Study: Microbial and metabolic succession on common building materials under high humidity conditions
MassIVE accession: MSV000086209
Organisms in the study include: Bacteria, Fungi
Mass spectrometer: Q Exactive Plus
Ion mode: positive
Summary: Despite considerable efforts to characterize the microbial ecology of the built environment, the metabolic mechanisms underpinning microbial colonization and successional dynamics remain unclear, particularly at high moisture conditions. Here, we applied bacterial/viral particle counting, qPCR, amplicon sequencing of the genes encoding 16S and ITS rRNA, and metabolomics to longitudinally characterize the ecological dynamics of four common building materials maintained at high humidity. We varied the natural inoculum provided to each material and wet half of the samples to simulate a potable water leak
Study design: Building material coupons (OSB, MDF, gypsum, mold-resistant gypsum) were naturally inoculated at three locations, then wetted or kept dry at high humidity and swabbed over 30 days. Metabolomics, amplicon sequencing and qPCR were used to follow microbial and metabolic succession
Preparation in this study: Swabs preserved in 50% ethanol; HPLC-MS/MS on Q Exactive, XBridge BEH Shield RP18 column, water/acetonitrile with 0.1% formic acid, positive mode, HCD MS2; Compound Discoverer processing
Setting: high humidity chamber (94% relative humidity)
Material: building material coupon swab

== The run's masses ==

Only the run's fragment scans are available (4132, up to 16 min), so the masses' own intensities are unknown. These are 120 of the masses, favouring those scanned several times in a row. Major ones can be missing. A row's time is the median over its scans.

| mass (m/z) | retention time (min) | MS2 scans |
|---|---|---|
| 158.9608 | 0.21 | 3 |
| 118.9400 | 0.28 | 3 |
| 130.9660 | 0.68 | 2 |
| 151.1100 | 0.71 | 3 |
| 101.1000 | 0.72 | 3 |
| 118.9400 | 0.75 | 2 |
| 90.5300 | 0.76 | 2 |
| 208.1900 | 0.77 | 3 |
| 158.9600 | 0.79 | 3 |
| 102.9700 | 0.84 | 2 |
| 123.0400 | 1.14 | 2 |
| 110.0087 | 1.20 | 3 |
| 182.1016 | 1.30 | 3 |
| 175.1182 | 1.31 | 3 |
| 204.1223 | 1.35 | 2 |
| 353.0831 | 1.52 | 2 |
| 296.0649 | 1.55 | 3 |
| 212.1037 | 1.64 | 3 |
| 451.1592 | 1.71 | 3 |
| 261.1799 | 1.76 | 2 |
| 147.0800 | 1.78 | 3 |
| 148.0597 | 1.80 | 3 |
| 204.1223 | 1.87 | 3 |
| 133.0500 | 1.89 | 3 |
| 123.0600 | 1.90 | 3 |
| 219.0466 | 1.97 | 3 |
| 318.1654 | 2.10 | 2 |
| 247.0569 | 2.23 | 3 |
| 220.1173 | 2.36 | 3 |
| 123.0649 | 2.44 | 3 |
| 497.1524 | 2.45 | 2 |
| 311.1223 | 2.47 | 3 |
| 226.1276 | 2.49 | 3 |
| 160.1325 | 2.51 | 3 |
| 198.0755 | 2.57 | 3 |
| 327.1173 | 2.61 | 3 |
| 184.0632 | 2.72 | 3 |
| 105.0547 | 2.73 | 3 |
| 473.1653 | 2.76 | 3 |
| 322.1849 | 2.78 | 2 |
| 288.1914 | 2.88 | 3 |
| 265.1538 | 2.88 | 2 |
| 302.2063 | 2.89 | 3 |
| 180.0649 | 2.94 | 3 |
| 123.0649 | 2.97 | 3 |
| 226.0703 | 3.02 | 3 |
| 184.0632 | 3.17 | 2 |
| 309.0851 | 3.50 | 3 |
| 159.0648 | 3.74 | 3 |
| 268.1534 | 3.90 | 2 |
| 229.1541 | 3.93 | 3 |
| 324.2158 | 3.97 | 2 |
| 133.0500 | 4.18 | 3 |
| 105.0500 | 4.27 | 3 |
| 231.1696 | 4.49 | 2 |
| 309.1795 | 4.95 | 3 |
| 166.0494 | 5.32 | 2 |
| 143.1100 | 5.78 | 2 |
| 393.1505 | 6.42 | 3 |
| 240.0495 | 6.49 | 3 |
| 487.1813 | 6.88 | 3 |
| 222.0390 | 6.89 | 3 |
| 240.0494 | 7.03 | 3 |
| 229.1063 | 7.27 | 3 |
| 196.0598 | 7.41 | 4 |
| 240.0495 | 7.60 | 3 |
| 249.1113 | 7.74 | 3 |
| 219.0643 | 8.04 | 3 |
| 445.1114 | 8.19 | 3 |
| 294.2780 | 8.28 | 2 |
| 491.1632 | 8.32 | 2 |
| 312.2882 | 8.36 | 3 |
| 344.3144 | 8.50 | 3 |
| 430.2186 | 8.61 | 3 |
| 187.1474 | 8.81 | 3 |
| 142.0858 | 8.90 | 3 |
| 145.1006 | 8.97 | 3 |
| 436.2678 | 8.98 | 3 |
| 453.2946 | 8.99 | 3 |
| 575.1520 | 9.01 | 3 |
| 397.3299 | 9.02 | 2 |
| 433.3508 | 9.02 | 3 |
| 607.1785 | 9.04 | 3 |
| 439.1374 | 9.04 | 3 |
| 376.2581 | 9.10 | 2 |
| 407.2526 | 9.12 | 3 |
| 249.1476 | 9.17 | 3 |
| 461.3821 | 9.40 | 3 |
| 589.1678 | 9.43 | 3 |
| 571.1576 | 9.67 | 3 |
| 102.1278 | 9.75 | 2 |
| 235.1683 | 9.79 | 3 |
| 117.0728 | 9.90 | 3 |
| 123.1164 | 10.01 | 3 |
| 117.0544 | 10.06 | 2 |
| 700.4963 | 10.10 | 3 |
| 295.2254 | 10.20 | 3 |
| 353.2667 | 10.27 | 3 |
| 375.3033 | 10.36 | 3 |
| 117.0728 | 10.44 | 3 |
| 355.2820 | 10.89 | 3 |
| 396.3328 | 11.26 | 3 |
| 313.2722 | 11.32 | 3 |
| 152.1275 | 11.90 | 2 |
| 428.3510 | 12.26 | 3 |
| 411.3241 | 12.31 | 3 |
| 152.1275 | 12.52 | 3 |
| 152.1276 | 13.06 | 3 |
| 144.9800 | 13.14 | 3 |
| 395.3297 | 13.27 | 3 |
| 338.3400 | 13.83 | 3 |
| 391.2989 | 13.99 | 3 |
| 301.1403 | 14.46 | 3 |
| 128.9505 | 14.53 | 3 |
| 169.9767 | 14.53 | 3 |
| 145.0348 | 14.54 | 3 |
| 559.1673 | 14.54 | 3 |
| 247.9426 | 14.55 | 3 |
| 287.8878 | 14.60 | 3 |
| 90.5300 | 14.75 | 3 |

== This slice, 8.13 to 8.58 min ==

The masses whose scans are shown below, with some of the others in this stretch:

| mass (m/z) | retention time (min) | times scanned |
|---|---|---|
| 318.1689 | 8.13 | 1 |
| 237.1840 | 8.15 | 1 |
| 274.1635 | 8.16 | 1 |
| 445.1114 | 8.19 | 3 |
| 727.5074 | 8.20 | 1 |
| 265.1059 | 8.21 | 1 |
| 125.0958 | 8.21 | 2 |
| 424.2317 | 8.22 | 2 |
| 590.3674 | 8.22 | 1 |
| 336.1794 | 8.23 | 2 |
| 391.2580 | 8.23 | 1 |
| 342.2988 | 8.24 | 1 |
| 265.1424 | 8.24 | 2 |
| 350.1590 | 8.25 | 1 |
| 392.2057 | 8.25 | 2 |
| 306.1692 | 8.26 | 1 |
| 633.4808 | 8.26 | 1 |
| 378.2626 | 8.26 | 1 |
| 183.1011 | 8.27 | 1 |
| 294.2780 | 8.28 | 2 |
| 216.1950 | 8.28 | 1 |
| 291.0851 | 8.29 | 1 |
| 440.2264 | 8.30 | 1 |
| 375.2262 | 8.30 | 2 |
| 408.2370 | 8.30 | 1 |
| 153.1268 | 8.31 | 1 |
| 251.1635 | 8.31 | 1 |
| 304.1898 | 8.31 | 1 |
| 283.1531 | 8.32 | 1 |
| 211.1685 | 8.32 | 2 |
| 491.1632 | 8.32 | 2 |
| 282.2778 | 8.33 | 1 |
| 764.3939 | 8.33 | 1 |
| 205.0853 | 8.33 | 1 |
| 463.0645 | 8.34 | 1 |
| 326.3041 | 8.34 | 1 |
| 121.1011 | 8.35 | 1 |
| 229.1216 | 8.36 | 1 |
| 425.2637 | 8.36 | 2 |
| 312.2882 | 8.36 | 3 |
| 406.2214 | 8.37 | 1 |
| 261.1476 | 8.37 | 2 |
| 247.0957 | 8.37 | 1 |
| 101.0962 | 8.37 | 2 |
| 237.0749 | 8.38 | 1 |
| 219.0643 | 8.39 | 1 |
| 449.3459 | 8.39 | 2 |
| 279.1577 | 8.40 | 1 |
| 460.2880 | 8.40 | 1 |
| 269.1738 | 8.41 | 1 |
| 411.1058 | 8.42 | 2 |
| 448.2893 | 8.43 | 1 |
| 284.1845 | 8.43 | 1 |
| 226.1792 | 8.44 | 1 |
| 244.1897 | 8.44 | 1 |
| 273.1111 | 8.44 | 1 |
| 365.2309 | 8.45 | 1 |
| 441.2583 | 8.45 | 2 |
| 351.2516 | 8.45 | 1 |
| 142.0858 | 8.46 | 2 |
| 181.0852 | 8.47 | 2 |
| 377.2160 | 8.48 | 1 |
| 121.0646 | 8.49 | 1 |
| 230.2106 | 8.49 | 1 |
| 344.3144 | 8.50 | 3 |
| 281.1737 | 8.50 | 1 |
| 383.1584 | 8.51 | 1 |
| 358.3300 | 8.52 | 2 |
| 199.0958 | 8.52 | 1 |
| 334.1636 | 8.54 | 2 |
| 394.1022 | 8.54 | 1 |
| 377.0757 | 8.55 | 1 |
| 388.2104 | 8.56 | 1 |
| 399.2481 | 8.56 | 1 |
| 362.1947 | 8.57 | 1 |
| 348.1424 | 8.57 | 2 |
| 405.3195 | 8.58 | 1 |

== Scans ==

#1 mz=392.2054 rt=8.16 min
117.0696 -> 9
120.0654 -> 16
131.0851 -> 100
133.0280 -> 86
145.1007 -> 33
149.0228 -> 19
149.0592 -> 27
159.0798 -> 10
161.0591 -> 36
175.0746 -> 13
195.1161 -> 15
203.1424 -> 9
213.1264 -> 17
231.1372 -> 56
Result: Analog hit: Berkedrimane B | CC(=O)NC(C(=O)OC1CCC(C)(C)C2CC=C3C(=O)OCC3(O)C12C)C(C)C | [M+H-H2O]+ | delta +1.9793 | +O -CH2. Ion formula C21H30NO6+. The scaffold is a hypothesis.
Fragment ions: 117.0696: C9H9+ | 120.0654: C4H10NO3+ | 131.0851: C10H11+ | 133.0280: C8H5O2+ | 145.1007: C11H13+ | 149.0228: C8H5O3+ | 149.0592: C9H9O2+ | 159.0798: C11H11O+ | 161.0591: C10H9O2+ | 175.0746: C11H11O2+ | 195.1161: C15H15+ | 203.1424: C14H19O+ | 213.1264: C15H17O+ | 231.1372: C15H19O2+

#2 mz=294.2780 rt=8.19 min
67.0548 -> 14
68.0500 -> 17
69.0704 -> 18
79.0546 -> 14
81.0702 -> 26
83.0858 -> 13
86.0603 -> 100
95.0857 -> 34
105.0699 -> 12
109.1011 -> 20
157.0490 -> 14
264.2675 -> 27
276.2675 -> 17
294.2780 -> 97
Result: Ion formula C19H36NO+; adduct and structure open. (p = 0.97).
Fragment ions: 67.0548: C5H7+ | 68.0500: C4H6N+ | 69.0704: C5H9+ | 79.0546: C6H7+ | 81.0702: C6H9+ | 83.0858: C6H11+ | 86.0603: C4H8NO+ | 95.0857: C7H11+ | 105.0699: C8H9+ | 109.1011: C8H13+ | 264.2675: C18H34N+ | 276.2675: C19H34N+ | 294.2780: C19H36NO+ (precursor)

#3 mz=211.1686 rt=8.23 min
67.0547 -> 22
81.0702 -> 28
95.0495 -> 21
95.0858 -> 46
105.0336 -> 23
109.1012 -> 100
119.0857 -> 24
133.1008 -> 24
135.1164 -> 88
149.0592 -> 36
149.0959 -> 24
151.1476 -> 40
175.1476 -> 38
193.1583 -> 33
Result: C13H23O2+; most likely C13H22O2 as [M+H]+. No structure assigned. (p = 0.81).
Fragment ions: 67.0547: C5H7+ | 81.0702: C6H9+ | 95.0495: C6H7O+ | 95.0858: C7H11+ | 109.1012: C8H13+ | 133.1008: C10H13+ | 135.1164: C10H15+ | 149.0959: C10H13O+ | 151.1476: C11H19+ | 175.1476: C13H19+ | 193.1583: C13H21O+

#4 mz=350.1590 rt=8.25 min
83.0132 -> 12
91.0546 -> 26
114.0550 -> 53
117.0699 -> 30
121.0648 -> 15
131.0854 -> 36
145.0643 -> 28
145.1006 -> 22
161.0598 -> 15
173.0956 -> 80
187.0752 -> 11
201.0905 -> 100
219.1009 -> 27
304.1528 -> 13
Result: Tentative composition C18H24NO6+. (p = 0.83).
Fragment ions: 83.0132: C4H3O2+ | 91.0546: C7H7+ | 114.0550: C5H8NO2+ | 117.0699: C9H9+ | 121.0648: C8H9O+ | 131.0854: C10H11+ | 145.0643: C10H9O+ | 145.1006: C11H13+ | 161.0598: C10H9O2+ | 173.0956: C12H13O+ | 187.0752: C12H11O2+ | 201.0905: C13H13O2+ | 219.1009: C13H15O3+ | 304.1528: C17H22NO4+

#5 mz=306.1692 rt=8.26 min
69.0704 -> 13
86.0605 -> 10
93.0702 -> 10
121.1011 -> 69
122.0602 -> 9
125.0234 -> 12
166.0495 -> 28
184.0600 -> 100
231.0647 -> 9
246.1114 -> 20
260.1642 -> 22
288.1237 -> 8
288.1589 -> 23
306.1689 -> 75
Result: C17H24NO4+; most likely C17H23NO4 as [M+H]+. No structure assigned. (p = 0.77).
Possible structures for C17H23NO4 [M+H]+ (probability): Iqalisetin A, CC1NC(=O)C(=C(O)C2C(C)C=CC3CC(O)CCC32)C1=O, p=16% | CCCCCCC=CC=CC=CC(O)=C1C(=O)CN(O)C1=O, p=5% | pyranonigrin J, CCCCCC=CC=CC=CC(O)=C1C(=O)NC(CO)C1=O, p=4% | none of these, p=75%
Fragment ions: 69.0704: C5H9+ | 86.0605: C4H8NO+ | 93.0702: C7H9+ | 121.1011: C9H13+ | 122.0602: C7H8NO+ | 125.0234: C6H5O3+ | 166.0495: C8H8NO3+ | 184.0600: C8H10NO4+ | 246.1114: C14H16NO3+ | 260.1642: C16H22NO2+ | 288.1589: C17H22NO3+ | 306.1689: C17H24NO4+ (precursor)

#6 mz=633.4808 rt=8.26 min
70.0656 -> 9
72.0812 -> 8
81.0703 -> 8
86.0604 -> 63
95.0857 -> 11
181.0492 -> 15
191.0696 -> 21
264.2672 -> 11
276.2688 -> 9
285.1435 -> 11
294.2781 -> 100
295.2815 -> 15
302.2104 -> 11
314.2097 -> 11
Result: Tentative composition C37H65N2O6+. (p = 0.81).
Fragment ions: 70.0656: C4H8N+ | 72.0812: C4H10N+ | 81.0703: C6H9+ | 86.0604: C4H8NO+ | 95.0857: C7H11+ | 181.0492: C9H9O4+ | 191.0696: C11H11O3+ | 264.2672: C18H34N+ | 276.2688: C19H34N+ | 285.1435: C13H21N2O5+ | 294.2781: C19H36NO+ | 302.2104: C19H28NO2+ | 314.2097: C20H28NO2+

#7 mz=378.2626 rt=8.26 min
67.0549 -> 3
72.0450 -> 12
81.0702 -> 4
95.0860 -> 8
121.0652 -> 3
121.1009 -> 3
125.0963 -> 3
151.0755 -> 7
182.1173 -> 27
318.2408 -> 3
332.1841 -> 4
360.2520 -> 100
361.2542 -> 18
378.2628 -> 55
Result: Ion formula C22H36NO4+; adduct and structure open. (p = 0.98).
Fragment ions: 72.0450: C3H6NO+ | 95.0860: C7H11+ | 151.0755: C9H11O2+ | 182.1173: C10H16NO2+ | 360.2520: C22H34NO3+ | 378.2628: C22H36NO4+ (precursor)

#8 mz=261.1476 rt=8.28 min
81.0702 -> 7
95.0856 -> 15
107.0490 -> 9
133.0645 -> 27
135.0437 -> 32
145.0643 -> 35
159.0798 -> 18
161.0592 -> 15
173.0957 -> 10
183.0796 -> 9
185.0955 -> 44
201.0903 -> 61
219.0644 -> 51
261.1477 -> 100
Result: Ion formula C16H21O3+; adduct and structure open. (p = 1.00).
Fragment ions: 81.0702: C6H9+ | 95.0856: C7H11+ | 107.0490: C7H7O+ | 133.0645: C9H9O+ | 135.0437: C8H7O2+ | 145.0643: C10H9O+ | 159.0798: C11H11O+ | 161.0592: C10H9O2+ | 173.0957: C12H13O+ | 183.0796: C13H11O+ | 185.0955: C13H13O+ | 201.0903: C13H13O2+ | 261.1477: C16H21O3+ (precursor)

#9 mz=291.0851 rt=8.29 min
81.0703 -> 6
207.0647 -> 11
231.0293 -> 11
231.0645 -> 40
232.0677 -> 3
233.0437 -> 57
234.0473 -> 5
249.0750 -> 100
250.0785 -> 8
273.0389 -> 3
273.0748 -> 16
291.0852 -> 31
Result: Putatively Fonsecin (C15H14O6, [M+H]+): COc1cc(O)cc2cc3c(c(O)c12)C(=O)CC(C)(O)O3. Belongs to Organoheterocyclic compounds > Naphthopyrans.
Fragment ions: 207.0647: C11H11O4+ | 231.0645: C13H11O4+ | 233.0437: C12H9O5+ | 249.0750: C13H13O5+ | 273.0748: C15H13O5+ | 291.0852: C15H15O6+ (precursor)

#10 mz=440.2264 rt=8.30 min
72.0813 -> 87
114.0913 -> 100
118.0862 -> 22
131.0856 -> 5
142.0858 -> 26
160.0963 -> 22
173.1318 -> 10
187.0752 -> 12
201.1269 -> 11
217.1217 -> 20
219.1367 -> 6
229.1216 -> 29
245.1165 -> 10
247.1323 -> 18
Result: Tentative composition C22H34NO8+. (p = 0.51).
Fragment ions: 72.0813: C4H10N+ | 114.0913: C6H12NO+ | 118.0862: C5H12NO2+ | 131.0856: C10H11+ | 142.0858: C7H12NO2+ | 160.0963: C7H14NO3+ | 173.1318: C13H17+ | 187.0752: C12H11O2+ | 201.1269: C14H17O+ | 217.1217: C14H17O2+ | 229.1216: C15H17O2+ | 245.1165: C15H17O3+ | 247.1323: C15H19O3+

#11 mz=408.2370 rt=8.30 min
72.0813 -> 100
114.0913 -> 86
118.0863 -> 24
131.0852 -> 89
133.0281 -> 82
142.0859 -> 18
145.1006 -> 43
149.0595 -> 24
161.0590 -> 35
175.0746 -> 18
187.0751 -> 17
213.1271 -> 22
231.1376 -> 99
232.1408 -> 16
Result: C22H34NO6+; most likely C22H33NO6 as [M+H]+. No structure assigned. (p = 0.96). Class: Naphthofurans.
Possible structures for C22H33NO6 [M+H]+ (probability): Berkedrimane B, CC(=O)NC(C(=O)OC1CCC(C)(C)C2CC=C3C(=O)OCC3(O)C12C)C(C)C, p=46% | Minioluteumide D, CC(=O)NC(C(=O)OC1CCC(C)(C)C2CC(O)C3=C(COC3=O)C12C)C(C)C, p=8% | none of these, p=46%
Fragment ions: 72.0813: C4H10N+ | 114.0913: C6H12NO+ | 118.0863: C5H12NO2+ | 131.0852: C10H11+ | 133.0281: C8H5O2+ | 142.0859: C7H12NO2+ | 145.1006: C11H13+ | 149.0595: C9H9O2+ | 161.0590: C10H9O2+ | 175.0746: C11H11O2+ | 187.0751: C12H11O2+ | 213.1271: C15H17O+ | 231.1376: C15H19O2+

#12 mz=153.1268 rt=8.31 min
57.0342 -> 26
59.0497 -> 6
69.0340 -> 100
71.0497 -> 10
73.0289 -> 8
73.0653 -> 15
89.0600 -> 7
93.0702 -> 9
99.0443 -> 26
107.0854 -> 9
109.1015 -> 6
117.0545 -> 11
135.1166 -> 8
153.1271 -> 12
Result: Ion formula C10H17O+; adduct and structure open. (p = 1.00).
Fragment ions: 57.0342: C3H5O+ | 59.0497: C3H7O+ | 69.0340: C4H5O+ | 71.0497: C4H7O+ | 73.0653: C4H9O+ | 93.0702: C7H9+ | 107.0854: C8H11+ | 109.1015: C8H13+ | 135.1166: C10H15+ | 153.1271: C10H17O+ (precursor)

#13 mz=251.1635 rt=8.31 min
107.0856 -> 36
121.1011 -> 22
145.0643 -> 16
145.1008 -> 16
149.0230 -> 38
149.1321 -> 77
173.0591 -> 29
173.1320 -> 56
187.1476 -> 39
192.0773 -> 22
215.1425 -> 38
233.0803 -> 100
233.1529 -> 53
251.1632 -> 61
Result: C15H23O3+; most likely C15H22O3 as [M+H]+. No structure assigned. (p = 0.94).
Fragment ions: 107.0856: C8H11+ | 121.1011: C9H13+ | 145.1008: C11H13+ | 149.1321: C11H17+ | 173.1320: C13H17+ | 187.1476: C14H19+ | 215.1425: C15H19O+ | 233.1529: C15H21O2+ | 251.1632: C15H23O3+ (precursor)

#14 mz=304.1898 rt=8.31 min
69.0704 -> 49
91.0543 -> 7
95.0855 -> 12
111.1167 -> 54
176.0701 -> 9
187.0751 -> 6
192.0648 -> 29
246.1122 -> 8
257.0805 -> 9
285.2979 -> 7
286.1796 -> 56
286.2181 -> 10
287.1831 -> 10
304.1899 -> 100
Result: Ion formula C18H26NO3+; adduct and structure open. (p = 0.99).
Fragment ions: 69.0704: C5H9+ | 91.0543: C7H7+ | 95.0855: C7H11+ | 111.1167: C8H15+ | 176.0701: C10H10NO2+ | 187.0751: C12H11O2+ | 192.0648: C10H10NO3+ | 246.1122: C14H16NO3+ | 286.1796: C18H24NO2+ | 304.1899: C18H26NO3+ (precursor)

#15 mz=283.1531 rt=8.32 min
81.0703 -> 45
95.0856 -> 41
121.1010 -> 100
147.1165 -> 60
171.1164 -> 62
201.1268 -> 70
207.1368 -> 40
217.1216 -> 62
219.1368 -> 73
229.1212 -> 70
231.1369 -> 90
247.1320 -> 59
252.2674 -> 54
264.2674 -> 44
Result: C15H23O5+; most likely C15H22O5 as [M+H]+. No structure assigned. (p = 0.95).
Fragment ions: 81.0703: C6H9+ | 95.0856: C7H11+ | 121.1010: C9H13+ | 147.1165: C11H15+ | 171.1164: C13H15+ | 201.1268: C14H17O+ | 207.1368: C13H19O2+ | 217.1216: C14H17O2+ | 219.1368: C14H19O2+ | 229.1212: C15H17O2+ | 247.1320: C15H19O3+

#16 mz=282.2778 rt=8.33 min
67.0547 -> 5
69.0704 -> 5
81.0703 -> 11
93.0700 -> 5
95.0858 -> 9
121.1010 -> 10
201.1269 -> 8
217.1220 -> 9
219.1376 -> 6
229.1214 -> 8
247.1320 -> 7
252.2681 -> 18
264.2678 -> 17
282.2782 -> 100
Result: Ion formula C18H36NO+; adduct and structure open. (p = 1.00).
Fragment ions: 67.0547: C5H7+ | 69.0704: C5H9+ | 81.0703: C6H9+ | 93.0700: C7H9+ | 95.0858: C7H11+ | 121.1010: C9H13+ | 252.2681: C17H34N+ | 264.2678: C18H34N+ | 282.2782: C18H36NO+ (precursor)

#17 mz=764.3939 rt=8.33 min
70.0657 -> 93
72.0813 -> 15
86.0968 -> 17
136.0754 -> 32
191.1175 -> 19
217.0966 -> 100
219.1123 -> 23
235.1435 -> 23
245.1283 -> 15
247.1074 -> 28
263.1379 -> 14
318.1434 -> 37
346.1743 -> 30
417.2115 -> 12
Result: C39H53N7O9, [M+H]+: CCC(C)C1NC(=O)C2CCCN2C(=O)C(C(C)C)NC(=O)c2ccccc2NC(=O)C(Cc2ccc(O)cc2)NC(=O)C(C)NC(=O)C(C(C)O)NC1=O or an isomer (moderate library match). (Organic acids and derivatives / Carboxylic acids and derivatives).
Fragment ions: 70.0657: C4H8N+ | 72.0813: C4H10N+ | 86.0968: C5H12N+ | 136.0754: C8H10NO+ | 191.1175: C11H15N2O+ | 217.0966: C12H13N2O2+ | 219.1123: C12H15N2O2+ | 235.1435: C13H19N2O2+ | 245.1283: C14H17N2O2+ | 247.1074: C13H15N2O3+ | 263.1379: C14H19N2O3+

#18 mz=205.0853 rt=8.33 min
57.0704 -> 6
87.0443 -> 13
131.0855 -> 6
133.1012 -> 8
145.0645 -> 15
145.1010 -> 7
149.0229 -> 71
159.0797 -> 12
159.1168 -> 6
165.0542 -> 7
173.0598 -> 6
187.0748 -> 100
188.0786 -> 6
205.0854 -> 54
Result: Ion formula C12H13O3+; adduct and structure open. (p = 1.00).
Fragment ions: 57.0704: C4H9+ | 87.0443: C4H7O2+ | 131.0855: C10H11+ | 133.1012: C10H13+ | 145.0645: C10H9O+ | 149.0229: C8H5O3+ | 159.0797: C11H11O+ | 165.0542: C9H9O3+ | 173.0598: C11H9O2+ | 187.0748: C12H11O2+ | 205.0854: C12H13O3+ (precursor)

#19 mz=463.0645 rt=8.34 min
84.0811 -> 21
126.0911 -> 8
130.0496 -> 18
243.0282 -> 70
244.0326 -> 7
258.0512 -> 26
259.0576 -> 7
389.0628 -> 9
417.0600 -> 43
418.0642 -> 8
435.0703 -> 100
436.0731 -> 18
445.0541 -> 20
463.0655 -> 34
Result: Neutral losses: H2O to 445.0541, CO to 435.0703, CH2O2 to 417.0600. Low-mass fragments fit 130.0496 C5H8NO3+, 126.0911 C7H12NO+, 84.0811 C5H10N+. Often a marker: 84.0811 (lysine or pipecolate immonium); isomers are possible. Tentative formulas, best first: C18H21Cl2N2O8+ 0.31.

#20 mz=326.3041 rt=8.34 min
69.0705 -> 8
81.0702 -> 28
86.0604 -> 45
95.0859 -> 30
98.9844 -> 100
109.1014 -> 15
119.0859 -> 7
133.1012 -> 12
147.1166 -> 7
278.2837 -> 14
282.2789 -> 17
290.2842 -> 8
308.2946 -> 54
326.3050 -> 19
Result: C20H40NO2+; most likely C20H39NO2 as [M+H]+. No structure assigned. (p = 0.92).
Possible structures for C20H39NO2 [M+H]+ (probability): 2-amino-1-hydroxyicos-11-en-3-one, CCCCCCCCC=CCCCCCCCC(=O)C(N)CO, p=19% | none of these, p=81%
Fragment ions: 69.0705: C5H9+ | 81.0702: C6H9+ | 86.0604: C4H8NO+ | 95.0859: C7H11+ | 109.1014: C8H13+ | 119.0859: C9H11+ | 133.1012: C10H13+ | 147.1166: C11H15+ | 278.2837: C19H36N+ | 282.2789: C18H36NO+ | 290.2842: C20H36N+ | 308.2946: C20H38NO+ | 326.3050: C20H40NO2+ (precursor)

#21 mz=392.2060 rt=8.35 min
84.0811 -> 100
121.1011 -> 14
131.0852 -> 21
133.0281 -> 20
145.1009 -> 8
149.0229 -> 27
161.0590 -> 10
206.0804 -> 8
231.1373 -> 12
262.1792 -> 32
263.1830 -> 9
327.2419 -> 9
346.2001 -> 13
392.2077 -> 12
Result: C21H30NO6+; most likely C21H29NO6 as [M+H]+. No structure assigned. (p = 0.86).
Fragment ions: 84.0811: C5H10N+ | 121.1011: C9H13+ | 131.0852: C10H11+ | 133.0281: C8H5O2+ | 145.1009: C11H13+ | 149.0229: C8H5O3+ | 161.0590: C10H9O2+ | 206.0804: C11H12NO3+ | 231.1373: C15H19O2+ | 262.1792: C16H24NO2+ | 346.2001: C20H28NO4+ | 392.2077: C21H30NO6+ (precursor)

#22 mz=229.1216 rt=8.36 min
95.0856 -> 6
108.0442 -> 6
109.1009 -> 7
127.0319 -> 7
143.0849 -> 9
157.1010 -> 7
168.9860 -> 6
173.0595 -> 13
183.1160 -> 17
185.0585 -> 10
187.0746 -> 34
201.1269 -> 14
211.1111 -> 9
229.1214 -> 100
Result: Ion formula C15H17O2+; adduct and structure open. (p = 0.99).
Fragment ions: 95.0856: C7H11+ | 109.1009: C8H13+ | 143.0849: C11H11+ | 157.1010: C12H13+ | 173.0595: C11H9O2+ | 183.1160: C14H15+ | 187.0746: C12H11O2+ | 201.1269: C14H17O+ | 211.1111: C15H15O+ | 229.1214: C15H17O2+ (precursor)

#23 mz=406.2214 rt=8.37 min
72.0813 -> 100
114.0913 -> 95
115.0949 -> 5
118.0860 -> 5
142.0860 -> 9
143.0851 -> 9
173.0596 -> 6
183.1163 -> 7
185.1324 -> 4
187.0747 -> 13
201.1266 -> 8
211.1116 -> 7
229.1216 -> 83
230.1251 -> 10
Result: C22H32NO6+; most likely C22H31NO6 as [M+H]+. No structure assigned. (p = 0.93).
Fragment ions: 72.0813: C4H10N+ | 114.0913: C6H12NO+ | 118.0860: C5H12NO2+ | 142.0860: C7H12NO2+ | 143.0851: C11H11+ | 173.0596: C11H9O2+ | 183.1163: C14H15+ | 185.1324: C14H17+ | 187.0747: C12H11O2+ | 201.1266: C14H17O+ | 211.1116: C15H15O+ | 229.1216: C15H17O2+

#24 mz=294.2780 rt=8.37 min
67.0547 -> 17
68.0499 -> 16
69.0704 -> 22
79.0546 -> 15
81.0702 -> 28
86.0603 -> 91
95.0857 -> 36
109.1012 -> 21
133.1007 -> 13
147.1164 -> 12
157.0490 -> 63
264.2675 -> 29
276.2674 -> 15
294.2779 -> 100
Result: Ion formula C19H36NO+; adduct and structure open. (p = 0.97).
Fragment ions: 67.0547: C5H7+ | 68.0499: C4H6N+ | 69.0704: C5H9+ | 79.0546: C6H7+ | 81.0702: C6H9+ | 86.0603: C4H8NO+ | 95.0857: C7H11+ | 109.1012: C8H13+ | 133.1007: C10H13+ | 147.1164: C11H15+ | 264.2675: C18H34N+ | 276.2674: C19H34N+ | 294.2779: C19H36NO+ (precursor)

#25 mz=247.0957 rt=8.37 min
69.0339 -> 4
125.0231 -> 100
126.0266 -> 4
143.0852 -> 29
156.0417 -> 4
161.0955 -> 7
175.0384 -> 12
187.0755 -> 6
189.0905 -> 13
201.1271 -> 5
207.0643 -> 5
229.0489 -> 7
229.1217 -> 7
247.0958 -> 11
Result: C14H15O4+; most likely C14H14O4 as [M+H]+. No structure assigned. (p = 0.93). Class: Kavalactones.
Possible structures for C14H14O4 [M+H]+ (probability): aspergillusol, COc1cc(C(O)Cc2ccccc2)oc(=O)c1, p=40% | none of these, p=60%
Fragment ions: 125.0231: C6H5O3+ | 143.0852: C11H11+ | 161.0955: C11H13O+ | 175.0384: C10H7O3+ | 187.0755: C12H11O2+ | 189.0905: C12H13O2+ | 207.0643: C11H11O4+ | 247.0958: C14H15O4+ (precursor)

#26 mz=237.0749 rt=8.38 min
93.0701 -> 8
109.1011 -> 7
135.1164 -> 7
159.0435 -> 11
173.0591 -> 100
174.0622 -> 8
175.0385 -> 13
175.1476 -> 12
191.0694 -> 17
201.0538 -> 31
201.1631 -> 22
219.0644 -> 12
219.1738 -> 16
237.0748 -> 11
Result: C12H13O5+; most likely C12H12O5 as [M+H]+. No structure assigned. (p = 0.85).
Fragment ions: 93.0701: C7H9+ | 159.0435: C10H7O2+ | 173.0591: C11H9O2+ | 175.0385: C10H7O3+ | 191.0694: C11H11O3+ | 201.0538: C12H9O3+ | 219.0644: C12H11O4+ | 237.0748: C12H13O5+ (precursor)

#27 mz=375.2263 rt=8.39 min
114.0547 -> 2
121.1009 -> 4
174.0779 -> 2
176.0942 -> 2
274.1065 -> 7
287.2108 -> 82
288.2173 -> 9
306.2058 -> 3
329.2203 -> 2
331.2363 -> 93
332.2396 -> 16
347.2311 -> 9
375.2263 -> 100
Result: Tentative composition C21H31N2O4+. Another ion of the same compound would help confirm this. (p = 0.56).
Fragment ions: 121.1009: C9H13+ | 274.1065: C15H16NO4+ | 287.2108: C18H27N2O+ | 331.2363: C20H31N2O2+ | 347.2311: C20H31N2O3+ | 375.2263: C21H31N2O4+ (precursor)

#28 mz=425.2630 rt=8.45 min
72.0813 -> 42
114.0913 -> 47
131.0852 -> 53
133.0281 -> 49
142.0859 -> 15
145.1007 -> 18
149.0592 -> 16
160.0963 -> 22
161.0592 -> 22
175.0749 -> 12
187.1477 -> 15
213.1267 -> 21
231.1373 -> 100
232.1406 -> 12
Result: Appears at about the same time as scan 11, and together they fit one molecule, C22H33NO6, as [M+H]+ there and [M+NH4]+ here. C22H33NO6, [M+NH4]+: Berkedrimane B or an isomer (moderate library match). CC(=O)NC(C(=O)OC1CCC(C)(C)C2CC=C3C(=O)OCC3(O)C12C)C(C)C. Belongs to Organoheterocyclic compounds / Naphthofurans.
Fragment ions: 72.0813: C4H10N+ | 114.0913: C6H12NO+ | 131.0852: C10H11+ | 133.0281: C8H5O2+ | 142.0859: C7H12NO2+ | 145.1007: C11H13+ | 149.0592: C9H9O2+ | 160.0963: C7H14NO3+ | 161.0592: C10H9O2+ | 175.0749: C11H11O2+ | 187.1477: C14H19+ | 213.1267: C15H17O+ | 231.1373: C15H19O2+

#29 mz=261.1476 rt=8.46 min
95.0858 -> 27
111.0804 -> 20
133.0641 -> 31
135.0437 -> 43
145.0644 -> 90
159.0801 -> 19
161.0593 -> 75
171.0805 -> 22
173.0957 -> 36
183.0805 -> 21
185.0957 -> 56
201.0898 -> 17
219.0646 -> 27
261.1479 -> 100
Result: Ion formula C16H21O3+; adduct and structure open. (p = 1.00).
Fragment ions: 95.0858: C7H11+ | 111.0804: C7H11O+ | 133.0641: C9H9O+ | 135.0437: C8H7O2+ | 145.0644: C10H9O+ | 159.0801: C11H11O+ | 161.0593: C10H9O2+ | 171.0805: C12H11O+ | 173.0957: C12H13O+ | 183.0805: C13H11O+ | 185.0957: C13H13O+ | 261.1479: C16H21O3+ (precursor)

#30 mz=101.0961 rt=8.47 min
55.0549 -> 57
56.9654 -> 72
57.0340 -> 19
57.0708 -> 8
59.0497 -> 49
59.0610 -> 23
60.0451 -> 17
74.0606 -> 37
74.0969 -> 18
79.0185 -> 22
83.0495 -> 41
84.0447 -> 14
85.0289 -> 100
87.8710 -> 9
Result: Tentative composition C6H13O+. A better scan would help confirm this. Much of the strong signal is not assigned to this ion.

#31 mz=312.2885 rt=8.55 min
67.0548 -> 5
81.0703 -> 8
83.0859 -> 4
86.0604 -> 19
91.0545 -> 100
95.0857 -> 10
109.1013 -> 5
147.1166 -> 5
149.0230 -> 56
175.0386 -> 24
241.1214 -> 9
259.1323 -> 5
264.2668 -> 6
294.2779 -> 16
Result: Neutral losses: H2O to 294.2779. Low-mass fragments fit 95.0857 C7H11+, 91.0545 C7H7+, 86.0604 C4H8NO+, 81.0703 C6H9+, 67.0548 C5H7+. Often a marker: 91.0545 (benzyl or tropylium); isomers are possible.

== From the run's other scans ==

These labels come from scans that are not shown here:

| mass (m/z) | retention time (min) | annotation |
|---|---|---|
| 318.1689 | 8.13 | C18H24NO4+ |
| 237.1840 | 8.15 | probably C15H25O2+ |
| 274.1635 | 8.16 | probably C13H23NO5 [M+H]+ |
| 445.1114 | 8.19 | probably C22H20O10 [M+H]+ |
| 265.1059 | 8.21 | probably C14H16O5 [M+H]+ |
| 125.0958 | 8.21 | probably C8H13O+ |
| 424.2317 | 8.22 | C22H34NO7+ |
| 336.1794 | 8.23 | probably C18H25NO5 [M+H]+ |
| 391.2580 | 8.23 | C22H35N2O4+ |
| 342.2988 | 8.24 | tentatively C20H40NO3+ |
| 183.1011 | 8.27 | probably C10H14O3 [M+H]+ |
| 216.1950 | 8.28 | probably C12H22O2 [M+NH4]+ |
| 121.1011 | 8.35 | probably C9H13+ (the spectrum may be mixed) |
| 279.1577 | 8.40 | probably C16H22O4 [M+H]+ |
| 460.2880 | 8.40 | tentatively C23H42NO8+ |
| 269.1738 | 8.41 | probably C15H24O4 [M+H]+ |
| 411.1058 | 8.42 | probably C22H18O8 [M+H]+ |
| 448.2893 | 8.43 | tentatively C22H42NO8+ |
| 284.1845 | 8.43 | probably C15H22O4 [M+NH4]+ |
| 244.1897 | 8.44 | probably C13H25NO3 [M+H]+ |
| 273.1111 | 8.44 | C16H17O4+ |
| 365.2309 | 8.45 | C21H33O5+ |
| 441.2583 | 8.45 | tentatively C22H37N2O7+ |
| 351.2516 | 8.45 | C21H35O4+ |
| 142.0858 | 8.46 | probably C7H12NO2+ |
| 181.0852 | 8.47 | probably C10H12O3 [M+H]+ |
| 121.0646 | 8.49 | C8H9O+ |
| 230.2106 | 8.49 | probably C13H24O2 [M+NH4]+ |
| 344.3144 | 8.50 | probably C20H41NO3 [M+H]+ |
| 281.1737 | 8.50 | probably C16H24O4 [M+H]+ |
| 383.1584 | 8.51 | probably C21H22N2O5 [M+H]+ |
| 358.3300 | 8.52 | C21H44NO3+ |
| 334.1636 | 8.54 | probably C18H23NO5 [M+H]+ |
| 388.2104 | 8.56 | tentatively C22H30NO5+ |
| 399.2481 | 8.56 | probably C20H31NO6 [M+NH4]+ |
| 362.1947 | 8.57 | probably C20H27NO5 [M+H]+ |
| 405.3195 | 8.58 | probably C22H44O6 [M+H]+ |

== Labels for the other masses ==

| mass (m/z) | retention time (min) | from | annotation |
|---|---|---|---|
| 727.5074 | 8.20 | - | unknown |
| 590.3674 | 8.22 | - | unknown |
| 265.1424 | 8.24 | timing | probably [M+H-H2O]+ of the molecule that gives 283.1531 (C15H22O5) |
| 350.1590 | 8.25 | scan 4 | tentatively C18H24NO6+ |
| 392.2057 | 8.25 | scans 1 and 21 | probably C21H29NO6 [M+H]+ |
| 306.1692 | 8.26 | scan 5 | probably C17H23NO4 [M+H]+ |
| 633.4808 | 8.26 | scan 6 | tentatively C37H65N2O6+ |
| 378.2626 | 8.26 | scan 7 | C22H36NO4+ |
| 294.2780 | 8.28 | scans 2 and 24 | C19H36NO+ |
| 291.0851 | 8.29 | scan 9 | putatively Fonsecin, C15H14O6 [M+H]+ |
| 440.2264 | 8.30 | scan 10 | tentatively C22H34NO8+ |
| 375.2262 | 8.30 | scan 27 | tentatively C21H31N2O4+ |
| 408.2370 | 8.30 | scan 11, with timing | probably [M+H]+ of the molecule that gives 425.2637 (tentatively Berkedrimane B or an isomer) |
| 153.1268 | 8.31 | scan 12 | C10H17O+ |
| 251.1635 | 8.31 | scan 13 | probably C15H22O3 [M+H]+ |
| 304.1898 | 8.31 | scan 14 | C18H26NO3+ |
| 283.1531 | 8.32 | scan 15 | probably C15H22O5 [M+H]+ |
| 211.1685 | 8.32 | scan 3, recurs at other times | probably C13H22O2 [M+H]+ (perhaps background, or a peak's tail) |
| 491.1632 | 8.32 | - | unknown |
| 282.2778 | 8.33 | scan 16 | C18H36NO+ |
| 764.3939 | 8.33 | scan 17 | tentatively CCC(C)C1NC(=O)C2CCCN2C(=O)C(C(C)C)NC(=O)c2ccccc2NC(=O)C(Cc2ccc(O)cc2)NC(=O)C(C)NC(=O)C(C(C)O)NC1=O or an isomer, C39H53N7O9 [M+H]+ |
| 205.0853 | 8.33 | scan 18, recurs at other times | C12H13O3+ (perhaps background, or a peak's tail) |
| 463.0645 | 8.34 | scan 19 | unknown |
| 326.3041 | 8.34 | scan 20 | probably C20H39NO2 [M+H]+ |
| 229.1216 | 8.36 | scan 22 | C15H17O2+ |
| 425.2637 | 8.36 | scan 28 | tentatively Berkedrimane B or an isomer, C22H33NO6 [M+NH4]+ |
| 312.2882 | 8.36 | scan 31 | unknown |
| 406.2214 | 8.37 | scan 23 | probably C22H31NO6 [M+H]+ |
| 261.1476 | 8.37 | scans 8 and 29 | C16H21O3+ |
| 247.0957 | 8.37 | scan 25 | probably C14H14O4 [M+H]+ |
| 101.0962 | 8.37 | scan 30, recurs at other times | tentatively C6H13O+ (the spectrum may be mixed) (perhaps background, or a peak's tail) |
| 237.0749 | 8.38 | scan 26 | probably C12H12O5 [M+H]+ |
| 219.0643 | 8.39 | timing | probably [M+H-H2O]+ of the molecule that gives 237.0749 (C12H12O5) |
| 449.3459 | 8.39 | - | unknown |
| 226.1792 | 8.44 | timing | probably [M+H-H2O]+ of the molecule that gives 244.1897 (C13H25NO3) |
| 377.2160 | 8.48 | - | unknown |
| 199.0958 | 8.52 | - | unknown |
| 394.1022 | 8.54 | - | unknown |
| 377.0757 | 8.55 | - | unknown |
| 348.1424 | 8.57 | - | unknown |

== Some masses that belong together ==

- At 8.32 min, 2 masses probably come from one molecule, C15H22O5: 283.1531 [M+H]+ and 265.1424 [M+H-H2O]+.
- At 8.36 min, 2 masses probably come from one molecule, tentatively Berkedrimane B or an isomer (C22H33NO6): 425.2637 [M+NH4]+ and 408.2370 [M+H]+.
- At 8.38 min, 2 masses probably come from one molecule, C12H12O5: 237.0749 [M+H]+ and 219.0643 [M+H-H2O]+.
- At 8.44 min, 2 masses probably come from one molecule, C13H25NO3: 244.1897 [M+H]+ and 226.1792 [M+H-H2O]+.